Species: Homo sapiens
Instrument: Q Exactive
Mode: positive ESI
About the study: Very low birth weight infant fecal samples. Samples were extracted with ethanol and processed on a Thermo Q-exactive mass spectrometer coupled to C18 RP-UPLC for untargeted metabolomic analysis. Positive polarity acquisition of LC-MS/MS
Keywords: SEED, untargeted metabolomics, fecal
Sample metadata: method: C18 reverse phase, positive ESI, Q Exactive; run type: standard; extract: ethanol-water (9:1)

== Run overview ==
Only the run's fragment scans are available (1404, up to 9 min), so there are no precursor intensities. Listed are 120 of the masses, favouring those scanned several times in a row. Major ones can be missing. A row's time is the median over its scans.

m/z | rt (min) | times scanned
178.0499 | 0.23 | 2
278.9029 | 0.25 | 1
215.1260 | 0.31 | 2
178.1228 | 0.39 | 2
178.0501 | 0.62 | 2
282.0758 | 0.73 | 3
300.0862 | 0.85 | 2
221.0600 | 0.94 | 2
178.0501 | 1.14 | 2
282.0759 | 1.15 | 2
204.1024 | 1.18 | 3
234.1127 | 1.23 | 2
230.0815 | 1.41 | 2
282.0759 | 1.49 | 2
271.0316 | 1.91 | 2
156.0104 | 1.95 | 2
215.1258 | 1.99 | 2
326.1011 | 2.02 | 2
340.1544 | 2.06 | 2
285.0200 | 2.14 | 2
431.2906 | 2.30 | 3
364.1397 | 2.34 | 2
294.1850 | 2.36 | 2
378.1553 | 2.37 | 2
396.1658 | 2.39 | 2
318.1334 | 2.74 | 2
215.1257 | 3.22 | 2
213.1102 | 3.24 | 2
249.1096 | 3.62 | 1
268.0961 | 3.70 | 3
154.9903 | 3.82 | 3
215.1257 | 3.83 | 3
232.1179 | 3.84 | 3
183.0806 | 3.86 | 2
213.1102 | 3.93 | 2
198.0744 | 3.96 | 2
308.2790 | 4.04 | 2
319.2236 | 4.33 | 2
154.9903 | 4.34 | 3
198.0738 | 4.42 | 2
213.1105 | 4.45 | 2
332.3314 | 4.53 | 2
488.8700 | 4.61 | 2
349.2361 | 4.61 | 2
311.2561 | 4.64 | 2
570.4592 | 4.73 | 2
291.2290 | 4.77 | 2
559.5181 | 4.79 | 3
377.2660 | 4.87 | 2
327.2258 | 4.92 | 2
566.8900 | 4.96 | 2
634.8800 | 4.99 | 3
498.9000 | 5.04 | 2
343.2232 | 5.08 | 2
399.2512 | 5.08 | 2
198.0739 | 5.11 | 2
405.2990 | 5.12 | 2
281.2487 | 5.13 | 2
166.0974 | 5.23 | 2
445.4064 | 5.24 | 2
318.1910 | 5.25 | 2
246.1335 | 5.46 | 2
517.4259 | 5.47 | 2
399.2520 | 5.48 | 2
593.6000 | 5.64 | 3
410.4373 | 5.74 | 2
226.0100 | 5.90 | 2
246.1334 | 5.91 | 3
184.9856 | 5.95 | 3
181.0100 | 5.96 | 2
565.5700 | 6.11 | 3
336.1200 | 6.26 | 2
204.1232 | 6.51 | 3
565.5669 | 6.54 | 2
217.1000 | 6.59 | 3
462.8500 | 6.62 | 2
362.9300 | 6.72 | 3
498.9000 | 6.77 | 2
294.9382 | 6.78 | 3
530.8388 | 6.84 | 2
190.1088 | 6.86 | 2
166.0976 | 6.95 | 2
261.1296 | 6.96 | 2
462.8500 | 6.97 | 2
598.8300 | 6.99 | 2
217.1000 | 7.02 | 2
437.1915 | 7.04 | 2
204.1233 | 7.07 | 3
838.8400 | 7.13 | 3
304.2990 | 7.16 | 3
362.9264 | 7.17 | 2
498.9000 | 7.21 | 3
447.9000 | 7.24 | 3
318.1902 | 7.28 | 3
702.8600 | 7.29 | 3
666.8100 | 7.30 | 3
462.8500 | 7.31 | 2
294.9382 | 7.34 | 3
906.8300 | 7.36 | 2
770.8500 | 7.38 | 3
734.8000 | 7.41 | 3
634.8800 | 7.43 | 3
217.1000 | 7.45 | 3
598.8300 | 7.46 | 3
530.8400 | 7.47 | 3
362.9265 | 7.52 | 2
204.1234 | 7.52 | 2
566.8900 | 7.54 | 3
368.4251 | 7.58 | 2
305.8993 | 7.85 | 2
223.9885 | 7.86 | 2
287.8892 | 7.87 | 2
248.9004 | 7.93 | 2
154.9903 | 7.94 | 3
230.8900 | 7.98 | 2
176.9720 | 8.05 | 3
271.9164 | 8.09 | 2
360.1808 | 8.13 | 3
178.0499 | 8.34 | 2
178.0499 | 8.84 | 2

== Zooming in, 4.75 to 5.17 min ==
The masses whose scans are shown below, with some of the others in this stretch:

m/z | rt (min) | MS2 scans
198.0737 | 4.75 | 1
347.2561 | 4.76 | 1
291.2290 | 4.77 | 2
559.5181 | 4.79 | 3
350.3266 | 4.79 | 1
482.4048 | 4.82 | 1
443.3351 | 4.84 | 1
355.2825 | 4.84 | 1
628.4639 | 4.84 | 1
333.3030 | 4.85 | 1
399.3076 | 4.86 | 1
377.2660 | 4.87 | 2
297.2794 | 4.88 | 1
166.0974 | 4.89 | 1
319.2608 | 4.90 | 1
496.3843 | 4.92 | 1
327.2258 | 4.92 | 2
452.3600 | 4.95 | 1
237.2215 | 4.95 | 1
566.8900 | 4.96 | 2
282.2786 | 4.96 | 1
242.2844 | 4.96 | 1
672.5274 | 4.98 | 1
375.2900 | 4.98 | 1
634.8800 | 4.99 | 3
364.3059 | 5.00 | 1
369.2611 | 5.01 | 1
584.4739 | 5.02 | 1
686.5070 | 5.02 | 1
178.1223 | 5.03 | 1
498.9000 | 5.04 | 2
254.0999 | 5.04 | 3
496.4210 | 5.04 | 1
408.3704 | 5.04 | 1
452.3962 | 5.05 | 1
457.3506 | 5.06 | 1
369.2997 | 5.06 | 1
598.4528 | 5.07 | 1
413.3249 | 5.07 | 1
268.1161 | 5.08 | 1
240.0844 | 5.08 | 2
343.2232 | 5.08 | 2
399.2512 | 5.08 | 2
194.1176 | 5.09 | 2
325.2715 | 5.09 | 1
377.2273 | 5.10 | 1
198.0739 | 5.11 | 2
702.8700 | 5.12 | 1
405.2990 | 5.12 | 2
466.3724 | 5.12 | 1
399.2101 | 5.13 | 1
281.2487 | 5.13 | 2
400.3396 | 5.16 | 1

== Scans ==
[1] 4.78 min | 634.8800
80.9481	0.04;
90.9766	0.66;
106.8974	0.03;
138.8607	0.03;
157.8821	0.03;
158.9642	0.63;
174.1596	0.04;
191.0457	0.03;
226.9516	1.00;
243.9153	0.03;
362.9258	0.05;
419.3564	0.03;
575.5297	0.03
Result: Reads as salt cluster ion. (p = 0.80)

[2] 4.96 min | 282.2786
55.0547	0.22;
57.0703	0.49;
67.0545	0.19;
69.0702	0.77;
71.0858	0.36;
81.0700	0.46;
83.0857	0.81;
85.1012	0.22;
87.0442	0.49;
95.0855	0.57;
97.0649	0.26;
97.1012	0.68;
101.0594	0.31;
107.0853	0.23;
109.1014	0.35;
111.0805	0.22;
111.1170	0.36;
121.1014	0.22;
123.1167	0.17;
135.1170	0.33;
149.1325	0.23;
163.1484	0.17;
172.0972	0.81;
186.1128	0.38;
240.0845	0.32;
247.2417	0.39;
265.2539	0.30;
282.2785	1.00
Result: Ion formula C18H36NO+; adduct and structure open. (p = 0.98).
Assigned peaks: 55.0547 C4H7+; 57.0703 C4H9+; 67.0545 C5H7+; 69.0702 C5H9+; 71.0858 C5H11+; 81.0700 C6H9+; 83.0857 C6H11+; 85.1012 C6H13+; 95.0855 C7H11+; 97.0649 C6H9O+; 97.1012 C7H13+; 107.0853 C8H11+; 109.1014 C8H13+; 111.0805 C7H11O+; 111.1170 C8H15+; 121.1014 C9H13+; 123.1167 C9H15+; 135.1170 C10H15+; 149.1325 C11H17+; 247.2417 C18H31+ (H2O + NH3 lost); 265.2539 C18H33O+ (NH3 lost); 282.2785 C18H36NO+ (precursor)

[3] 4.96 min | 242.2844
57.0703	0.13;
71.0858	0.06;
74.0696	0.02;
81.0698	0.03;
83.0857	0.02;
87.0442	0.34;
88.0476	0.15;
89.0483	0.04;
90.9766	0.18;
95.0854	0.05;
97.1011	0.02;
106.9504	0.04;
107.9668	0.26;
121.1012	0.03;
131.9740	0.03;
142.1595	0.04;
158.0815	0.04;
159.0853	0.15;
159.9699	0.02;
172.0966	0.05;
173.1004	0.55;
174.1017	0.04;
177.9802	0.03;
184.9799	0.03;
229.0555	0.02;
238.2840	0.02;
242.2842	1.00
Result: Ion formula C16H36N+; adduct and structure open. Some main peaks are unassigned, so the spectrum may be mixed.

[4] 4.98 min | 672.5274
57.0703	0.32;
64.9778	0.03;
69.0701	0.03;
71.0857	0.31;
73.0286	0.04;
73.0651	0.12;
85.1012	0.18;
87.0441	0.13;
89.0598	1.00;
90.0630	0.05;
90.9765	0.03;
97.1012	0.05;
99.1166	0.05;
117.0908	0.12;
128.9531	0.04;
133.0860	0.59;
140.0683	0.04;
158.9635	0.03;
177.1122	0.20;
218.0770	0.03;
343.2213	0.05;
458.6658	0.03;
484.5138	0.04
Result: Tentatively CCCCCCCCCCCCCCOCCOCCOCCOCCOCCOCCOCCOCCOCCOCCO or a related isomer (C34H70O11, [M+NH4]+). (p = 0.59).
Assigned peaks: 57.0703 C4H9+; 71.0857 C5H11+; 73.0651 C4H9O+; 85.1012 C6H13+; 87.0441 C4H7O2+; 89.0598 C4H9O2+; 97.1012 C7H13+; 99.1166 C7H15+; 117.0908 C6H13O2+; 133.0860 C6H13O3+; 177.1122 C8H17O4+

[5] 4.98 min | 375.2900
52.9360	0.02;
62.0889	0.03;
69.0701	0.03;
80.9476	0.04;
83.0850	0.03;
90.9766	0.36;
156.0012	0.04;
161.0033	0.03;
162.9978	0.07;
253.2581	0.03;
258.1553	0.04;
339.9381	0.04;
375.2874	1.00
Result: By mass alone: 83.0850 C6H11+, 69.0701 C5H9+. Formula: undetermined. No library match.

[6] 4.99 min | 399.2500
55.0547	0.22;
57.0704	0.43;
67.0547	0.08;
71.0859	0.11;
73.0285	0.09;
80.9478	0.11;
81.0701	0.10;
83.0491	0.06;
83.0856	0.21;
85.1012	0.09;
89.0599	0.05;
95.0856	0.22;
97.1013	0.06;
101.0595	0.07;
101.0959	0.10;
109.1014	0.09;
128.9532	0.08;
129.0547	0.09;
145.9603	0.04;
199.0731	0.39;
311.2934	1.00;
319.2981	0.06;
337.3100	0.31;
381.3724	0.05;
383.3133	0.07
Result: Ion formula probably C18H40O7P+. A better scan would help confirm this. (p = 0.86).
Assigned peaks: 55.0547 C4H7+; 57.0704 C4H9+; 67.0547 C5H7+; 71.0859 C5H11+; 73.0285 C3H5O2+; 81.0701 C6H9+; 83.0491 C5H7O+; 83.0856 C6H11+; 85.1012 C6H13+; 89.0599 C4H9O2+; 95.0856 C7H11+; 97.1013 C7H13+; 101.0595 C5H9O2+; 101.0959 C6H13O+; 109.1014 C8H13+; 129.0547 C6H9O3+; 199.0731 C6H16O5P+

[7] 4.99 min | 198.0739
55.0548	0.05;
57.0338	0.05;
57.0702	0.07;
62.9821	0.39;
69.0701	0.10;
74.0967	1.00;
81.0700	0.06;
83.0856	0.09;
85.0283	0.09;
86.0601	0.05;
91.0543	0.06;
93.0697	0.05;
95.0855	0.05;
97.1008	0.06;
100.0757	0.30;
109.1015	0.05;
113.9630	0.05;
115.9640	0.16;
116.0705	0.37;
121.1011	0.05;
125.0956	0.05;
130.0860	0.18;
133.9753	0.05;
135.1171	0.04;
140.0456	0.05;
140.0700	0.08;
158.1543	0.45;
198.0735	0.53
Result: By mass alone: 116.0705 C5H10NO2+, 86.0601 C4H8NO+, 85.0283 C4H5O2+, 74.0967 C4H12N+, 69.0701 C5H9+, 57.0702 C4H9+, 55.0548 C4H7+. Formula: undetermined. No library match.

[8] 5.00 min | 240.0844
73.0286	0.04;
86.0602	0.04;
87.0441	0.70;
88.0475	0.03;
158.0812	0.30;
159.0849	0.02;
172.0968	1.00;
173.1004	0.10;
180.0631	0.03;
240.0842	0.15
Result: By mass alone: 87.0441 C4H7O2+. Ranked ion formulas (unconfirmed): C9H15NNaO5+ 0.17. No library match.

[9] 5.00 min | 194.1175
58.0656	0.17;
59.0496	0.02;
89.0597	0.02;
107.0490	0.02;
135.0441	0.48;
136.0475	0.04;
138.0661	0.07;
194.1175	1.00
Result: Tentatively (4-carboxyphenyl)methyl-trimethylazanium, C[N+](C)(C)Cc1ccc(C(=O)O)cc1 or a related isomer (C11H16NO2, [M]+). (p = 0.52).
Chance of each structure for C11H16NO2 [M]+: (4-carboxyphenyl)methyl-trimethylazanium, C[N+](C)(C)Cc1ccc(C(=O)O)cc1: 39%; (3-carboxyphenyl)methyl-trimethylazanium, C[N+](C)(C)Cc1cccc(C(=O)O)c1: 6%; none of these: 55%
Assigned peaks: 58.0656 C3H8N+; 135.0441 C8H7O2+ (C3H9N lost); 194.1175 C11H16NO2+ (precursor)

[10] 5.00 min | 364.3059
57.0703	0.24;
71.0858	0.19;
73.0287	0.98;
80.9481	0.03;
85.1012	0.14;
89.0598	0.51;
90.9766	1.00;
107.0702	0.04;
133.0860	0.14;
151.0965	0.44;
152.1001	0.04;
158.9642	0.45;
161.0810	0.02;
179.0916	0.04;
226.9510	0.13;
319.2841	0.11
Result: Ion formula C19H42NO5+; adduct and structure open. (p = 0.99).
Assigned peaks: 57.0703 C4H9+; 71.0858 C5H11+; 73.0287 C3H5O2+; 85.1012 C6H13+; 107.0702 C4H11O3+; 151.0965 C6H15O4+; 319.2841 C18H39O4+ (CH3NO lost)

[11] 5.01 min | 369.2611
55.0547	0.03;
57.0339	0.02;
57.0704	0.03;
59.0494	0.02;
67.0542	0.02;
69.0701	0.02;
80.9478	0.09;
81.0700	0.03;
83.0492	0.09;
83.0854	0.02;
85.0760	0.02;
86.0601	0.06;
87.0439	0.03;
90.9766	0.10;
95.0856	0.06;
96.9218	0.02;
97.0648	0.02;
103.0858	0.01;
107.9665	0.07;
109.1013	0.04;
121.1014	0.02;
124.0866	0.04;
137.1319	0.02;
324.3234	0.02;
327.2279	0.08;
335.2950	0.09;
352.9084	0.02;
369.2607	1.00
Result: Ion formula C19H38NaO5+; adduct and structure open. Another ion of the same compound would help confirm this.

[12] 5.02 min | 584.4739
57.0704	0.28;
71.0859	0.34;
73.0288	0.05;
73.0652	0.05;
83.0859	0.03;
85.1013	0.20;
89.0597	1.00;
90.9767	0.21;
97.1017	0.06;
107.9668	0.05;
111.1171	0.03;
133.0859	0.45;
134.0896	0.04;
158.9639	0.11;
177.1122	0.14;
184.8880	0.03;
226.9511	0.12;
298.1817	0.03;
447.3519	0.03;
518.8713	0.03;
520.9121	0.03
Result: Tentatively CCCCCCCCCCCCCCOCCOCCOCCOCCOCCOCCOCCOCCO or a related isomer (C30H62O9, [M+NH4]+). (p = 0.58).
Assigned peaks: 57.0704 C4H9+; 71.0859 C5H11+; 73.0288 C3H5O2+; 73.0652 C4H9O+; 85.1013 C6H13+; 89.0597 C4H9O2+; 97.1017 C7H13+; 133.0859 C6H13O3+; 177.1122 C8H17O4+

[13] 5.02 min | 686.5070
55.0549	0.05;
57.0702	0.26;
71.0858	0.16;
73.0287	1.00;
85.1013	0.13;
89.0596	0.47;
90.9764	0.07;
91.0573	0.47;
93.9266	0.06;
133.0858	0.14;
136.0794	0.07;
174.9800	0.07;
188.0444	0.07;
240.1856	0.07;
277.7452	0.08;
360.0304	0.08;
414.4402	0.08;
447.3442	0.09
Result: Likely formula C34H68O12 ([M+NH4]+, ion C34H72NO12+). (p = 0.86). Likely class: Carboxylic acids and derivatives. A better scan would help confirm this.
Chance of each structure for C34H68O12 [M+NH4]+: CCCCCCCCCCCCCOCCOCCOCCOCCOCCOCCOCCOCCOCCOCCC(=O)O: 14%; CCCCCCCCCCCCCOCCOCCOCCOCCOCCOCCOCCOCCOCCOCCOC=O (in silico): 10%; none of these: 76%
Assigned peaks: 55.0549 C4H7+; 57.0702 C4H9+; 71.0858 C5H11+; 73.0287 C3H5O2+; 85.1013 C6H13+; 89.0596 C4H9O2+; 133.0858 C6H13O3+

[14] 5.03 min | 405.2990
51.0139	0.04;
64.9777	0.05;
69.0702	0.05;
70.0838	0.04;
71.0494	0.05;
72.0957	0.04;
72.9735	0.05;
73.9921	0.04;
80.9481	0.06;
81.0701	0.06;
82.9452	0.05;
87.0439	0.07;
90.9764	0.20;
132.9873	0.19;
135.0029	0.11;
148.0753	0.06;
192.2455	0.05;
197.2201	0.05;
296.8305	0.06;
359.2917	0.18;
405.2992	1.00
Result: Ion formula probably C25H41O4+. A better scan would help confirm this.

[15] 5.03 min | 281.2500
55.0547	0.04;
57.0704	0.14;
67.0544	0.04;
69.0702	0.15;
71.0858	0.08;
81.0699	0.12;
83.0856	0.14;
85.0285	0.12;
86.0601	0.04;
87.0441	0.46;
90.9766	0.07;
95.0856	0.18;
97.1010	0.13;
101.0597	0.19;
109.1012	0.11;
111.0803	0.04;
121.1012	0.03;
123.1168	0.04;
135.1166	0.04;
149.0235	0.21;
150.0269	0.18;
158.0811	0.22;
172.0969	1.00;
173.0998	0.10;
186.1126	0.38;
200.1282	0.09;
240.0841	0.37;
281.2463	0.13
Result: By mass alone: 81.0699 C6H9+, 71.0858 C5H11+, 69.0702 C5H9+, 57.0704 C4H9+. Formula: undetermined. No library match.

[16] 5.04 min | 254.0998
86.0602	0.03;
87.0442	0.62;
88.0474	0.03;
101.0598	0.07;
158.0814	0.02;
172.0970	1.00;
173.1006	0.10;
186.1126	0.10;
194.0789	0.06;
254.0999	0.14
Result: Tentatively 2-[acetyl(2-acetyloxyethyl)amino]ethyl acetate, CC(=O)OCCN(CCOC(C)=O)C(C)=O (C10H17NO5, [M+Na]+). (p = 0.65).
Chance of each structure for C10H17NO5 [M+Na]+: 2-[acetyl(2-acetyloxyethyl)amino]ethyl acetate, CC(=O)OCCN(CCOC(C)=O)C(C)=O: 65%; none of these: 35%
Assigned peaks: 87.0442 C4H7O2+; 101.0598 C5H9O2+; 172.0970 C8H14NO3+ (C2H3NaO2 lost); 186.1126 C9H16NO3+ (CHNaO2 lost); 194.0789 C8H13NNaO3+ (C2H4O2 lost); 254.0999 C10H17NNaO5+ (precursor)

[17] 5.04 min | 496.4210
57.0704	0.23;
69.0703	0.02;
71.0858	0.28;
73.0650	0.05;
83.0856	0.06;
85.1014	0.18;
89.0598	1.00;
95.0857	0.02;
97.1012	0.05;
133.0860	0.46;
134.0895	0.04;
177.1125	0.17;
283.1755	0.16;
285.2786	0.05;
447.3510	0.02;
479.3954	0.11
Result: Tentatively 3,6,9,12,15,18-Hexaoxadotriacontan-1-ol, CCCCCCCCCCCCCCOCCOCCOCCOCCOCCOCCO or a related isomer (C26H54O7, [M+NH4]+). (p = 0.58). Likely class: Organooxygen compounds.
Assigned peaks: 57.0704 C4H9+; 71.0858 C5H11+; 73.0650 C4H9O+; 83.0856 C6H11+; 85.1014 C6H13+; 97.1012 C7H13+; 283.1755 C12H27O7+; 479.3954 C26H55O7+ (NH3 lost)

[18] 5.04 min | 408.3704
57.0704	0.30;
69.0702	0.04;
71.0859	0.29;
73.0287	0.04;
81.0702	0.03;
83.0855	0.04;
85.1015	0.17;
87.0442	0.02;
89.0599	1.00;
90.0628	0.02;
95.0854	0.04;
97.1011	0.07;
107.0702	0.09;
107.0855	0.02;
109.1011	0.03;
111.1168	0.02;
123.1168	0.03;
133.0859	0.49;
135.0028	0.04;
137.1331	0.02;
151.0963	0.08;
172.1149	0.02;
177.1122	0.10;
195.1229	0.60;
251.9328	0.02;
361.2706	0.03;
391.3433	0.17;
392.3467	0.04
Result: Tentatively 2-[2-[2-(2-tetradecoxyethoxy)ethoxy]ethoxy]ethanol, CCCCCCCCCCCCCCOCCOCCOCCOCCO or a related isomer (C22H46O5, [M+NH4]+). (p = 0.69).
Assigned peaks: 57.0704 C4H9+; 69.0702 C5H9+; 71.0859 C5H11+; 85.1015 C6H13+; 97.1011 C7H13+; 107.0702 C4H11O3+; 151.0963 C6H15O4+; 195.1229 C8H19O5+; 391.3433 C22H47O5+ (NH3 lost)

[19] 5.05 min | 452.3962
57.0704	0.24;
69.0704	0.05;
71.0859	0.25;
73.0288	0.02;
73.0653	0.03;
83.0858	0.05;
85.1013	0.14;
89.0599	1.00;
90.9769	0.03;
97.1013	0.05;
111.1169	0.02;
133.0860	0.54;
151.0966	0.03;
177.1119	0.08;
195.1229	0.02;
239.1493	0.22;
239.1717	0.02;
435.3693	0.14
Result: Likely formula C24H50O6 ([M+NH4]+, ion C24H54NO6+). (p = 0.86). Likely class: Organooxygen compounds. A better scan would help confirm this.
Chance of each structure for C24H50O6 [M+NH4]+: CCCCCCCCCCCCCCOCCOCCOCCOCCOCCO: 44%; none of these: 56%
Assigned peaks: 57.0704 C4H9+; 69.0704 C5H9+; 71.0859 C5H11+; 83.0858 C6H11+; 85.1013 C6H13+; 97.1013 C7H13+; 239.1493 C10H23O6+; 435.3693 C24H51O6+ (NH3 lost)

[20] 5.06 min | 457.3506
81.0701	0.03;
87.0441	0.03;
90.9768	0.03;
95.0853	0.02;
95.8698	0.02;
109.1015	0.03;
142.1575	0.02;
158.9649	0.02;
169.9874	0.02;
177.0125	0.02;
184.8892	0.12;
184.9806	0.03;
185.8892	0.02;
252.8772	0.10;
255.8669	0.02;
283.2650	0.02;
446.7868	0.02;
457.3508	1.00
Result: Elutes with scan 19, and together they fit one molecule, C24H50O6, as [M+NH4]+ there and [M+Na]+ here. Without that clue: By mass alone: 109.1015 C8H13+, 95.0853 C7H11+, 87.0441 C4H7O2+, 81.0701 C6H9+. Formula: undetermined. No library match.

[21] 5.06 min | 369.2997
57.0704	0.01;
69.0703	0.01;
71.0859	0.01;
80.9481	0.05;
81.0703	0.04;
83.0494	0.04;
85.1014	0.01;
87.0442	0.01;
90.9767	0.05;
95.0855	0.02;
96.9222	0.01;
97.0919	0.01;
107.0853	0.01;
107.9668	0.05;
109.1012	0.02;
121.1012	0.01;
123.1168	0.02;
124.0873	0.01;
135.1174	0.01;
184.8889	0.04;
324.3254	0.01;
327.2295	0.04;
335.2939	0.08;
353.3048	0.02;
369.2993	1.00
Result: Ion formula probably C22H41O4+. A better scan would help confirm this.

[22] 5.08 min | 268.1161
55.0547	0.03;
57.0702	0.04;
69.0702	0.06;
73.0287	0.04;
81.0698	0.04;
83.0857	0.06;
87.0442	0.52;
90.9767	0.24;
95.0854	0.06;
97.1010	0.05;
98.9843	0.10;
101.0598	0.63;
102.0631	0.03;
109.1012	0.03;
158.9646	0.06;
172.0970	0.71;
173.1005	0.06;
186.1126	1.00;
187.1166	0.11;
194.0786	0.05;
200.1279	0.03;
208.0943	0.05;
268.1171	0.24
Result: By mass alone: 95.0854 C7H11+, 87.0442 C4H7O2+, 83.0857 C6H11+, 69.0702 C5H9+. Ranked ion formulas (unconfirmed): C13H18NO5+ 0.09. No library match.

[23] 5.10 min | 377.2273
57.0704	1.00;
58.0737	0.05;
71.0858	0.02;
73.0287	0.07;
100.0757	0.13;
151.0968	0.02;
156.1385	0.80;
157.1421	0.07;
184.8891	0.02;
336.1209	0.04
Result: Ion formula probably C29H29+. May be an in-source fragment. (p = 0.79).
Assigned peaks: 57.0704 C4H9+

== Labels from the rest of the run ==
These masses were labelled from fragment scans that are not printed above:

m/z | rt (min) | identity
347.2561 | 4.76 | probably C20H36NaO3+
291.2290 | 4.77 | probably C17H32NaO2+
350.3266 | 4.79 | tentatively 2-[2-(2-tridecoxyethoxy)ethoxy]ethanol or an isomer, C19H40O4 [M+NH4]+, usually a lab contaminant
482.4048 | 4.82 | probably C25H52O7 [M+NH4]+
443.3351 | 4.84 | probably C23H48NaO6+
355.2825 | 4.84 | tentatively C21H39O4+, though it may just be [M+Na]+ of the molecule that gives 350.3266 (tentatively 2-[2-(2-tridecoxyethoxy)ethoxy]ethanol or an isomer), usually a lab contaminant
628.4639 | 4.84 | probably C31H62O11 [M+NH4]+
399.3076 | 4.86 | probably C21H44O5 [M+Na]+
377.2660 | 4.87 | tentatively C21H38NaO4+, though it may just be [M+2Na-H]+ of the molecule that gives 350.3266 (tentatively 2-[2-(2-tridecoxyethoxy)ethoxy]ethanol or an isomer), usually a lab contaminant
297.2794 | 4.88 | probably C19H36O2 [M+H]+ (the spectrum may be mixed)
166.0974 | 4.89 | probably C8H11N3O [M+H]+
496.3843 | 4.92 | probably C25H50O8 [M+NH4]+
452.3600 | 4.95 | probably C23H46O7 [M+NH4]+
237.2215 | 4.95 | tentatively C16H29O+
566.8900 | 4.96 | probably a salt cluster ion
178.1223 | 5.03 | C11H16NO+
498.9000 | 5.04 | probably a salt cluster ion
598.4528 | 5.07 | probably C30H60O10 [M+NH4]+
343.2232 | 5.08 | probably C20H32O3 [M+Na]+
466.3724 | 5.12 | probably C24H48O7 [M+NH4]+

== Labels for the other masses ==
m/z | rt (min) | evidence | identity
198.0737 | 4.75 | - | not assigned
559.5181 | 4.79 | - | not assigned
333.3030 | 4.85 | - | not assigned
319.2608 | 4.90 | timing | probably [M+Na]+ of the molecule that gives 297.2794 (C19H36O2)
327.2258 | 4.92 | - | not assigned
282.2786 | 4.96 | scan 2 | C18H36NO+
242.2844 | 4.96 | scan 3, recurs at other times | probably C16H36N+ (the spectrum may be mixed) (perhaps background, or a peak's tail)
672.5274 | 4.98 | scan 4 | tentatively CCCCCCCCCCCCCCOCCOCCOCCOCCOCCOCCOCCOCCOCCOCCO or an isomer, C34H70O11 [M+NH4]+, usually a lab contaminant
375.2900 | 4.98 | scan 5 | not assigned
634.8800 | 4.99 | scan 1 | probably a salt cluster ion
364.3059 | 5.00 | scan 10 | C19H42NO5+
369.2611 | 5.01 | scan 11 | probably C19H38NaO5+
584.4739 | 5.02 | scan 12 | tentatively CCCCCCCCCCCCCCOCCOCCOCCOCCOCCOCCOCCOCCO or an isomer, C30H62O9 [M+NH4]+, usually a lab contaminant
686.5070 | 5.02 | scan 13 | probably C34H68O12 [M+NH4]+
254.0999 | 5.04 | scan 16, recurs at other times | tentatively 2-[acetyl(2-acetyloxyethyl)amino]ethyl acetate, C10H17NO5 [M+Na]+, usually a lab contaminant (perhaps background, or a peak's tail)
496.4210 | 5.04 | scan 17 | tentatively 3,6,9,12,15,18-Hexaoxadotriacontan-1-ol or an isomer, C26H54O7 [M+NH4]+, usually a lab contaminant
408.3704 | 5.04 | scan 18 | tentatively 2-[2-[2-(2-tetradecoxyethoxy)ethoxy]ethoxy]ethanol or an isomer, C22H46O5 [M+NH4]+, usually a lab contaminant
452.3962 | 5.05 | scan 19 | probably C24H50O6 [M+NH4]+
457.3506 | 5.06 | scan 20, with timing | probably [M+Na]+ of the molecule that gives 452.3962 (C24H50O6)
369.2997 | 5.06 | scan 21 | tentatively C22H41O4+
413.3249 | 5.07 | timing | probably [M+Na]+ of the molecule that gives 408.3704 (C22H46O5), usually a lab contaminant
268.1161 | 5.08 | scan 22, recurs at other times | not assigned (perhaps background, or a peak's tail)
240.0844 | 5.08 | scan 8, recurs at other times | not assigned (perhaps background, or a peak's tail)
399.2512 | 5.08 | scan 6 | tentatively C18H40O7P+
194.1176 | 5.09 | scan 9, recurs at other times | tentatively (4-carboxyphenyl)methyl-trimethylazanium or an isomer, C11H16NO2 [M]+, usually a lab contaminant (perhaps background, or a peak's tail)
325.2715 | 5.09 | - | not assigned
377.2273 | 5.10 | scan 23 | tentatively C29H29+
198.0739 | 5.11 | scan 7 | not assigned
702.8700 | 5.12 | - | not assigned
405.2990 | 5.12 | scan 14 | tentatively C25H41O4+
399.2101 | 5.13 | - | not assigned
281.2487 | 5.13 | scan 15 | not assigned
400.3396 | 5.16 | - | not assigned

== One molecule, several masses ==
- At 4.88 min, 2 masses probably come from one molecule, C19H36O2: 297.2794 [M+H]+ and 319.2608 [M+Na]+.
- At 5.04 min, 2 masses probably come from one molecule, tentatively 2-[2-[2-(2-tetradecoxyethoxy)ethoxy]ethoxy]ethanol or an isomer (C22H46O5), usually a lab contaminant: 408.3704 [M+NH4]+ and 413.3249 [M+Na]+.
- At 5.05 min, 2 masses probably come from one molecule, C24H50O6: 452.3962 [M+NH4]+ and 457.3506 [M+Na]+.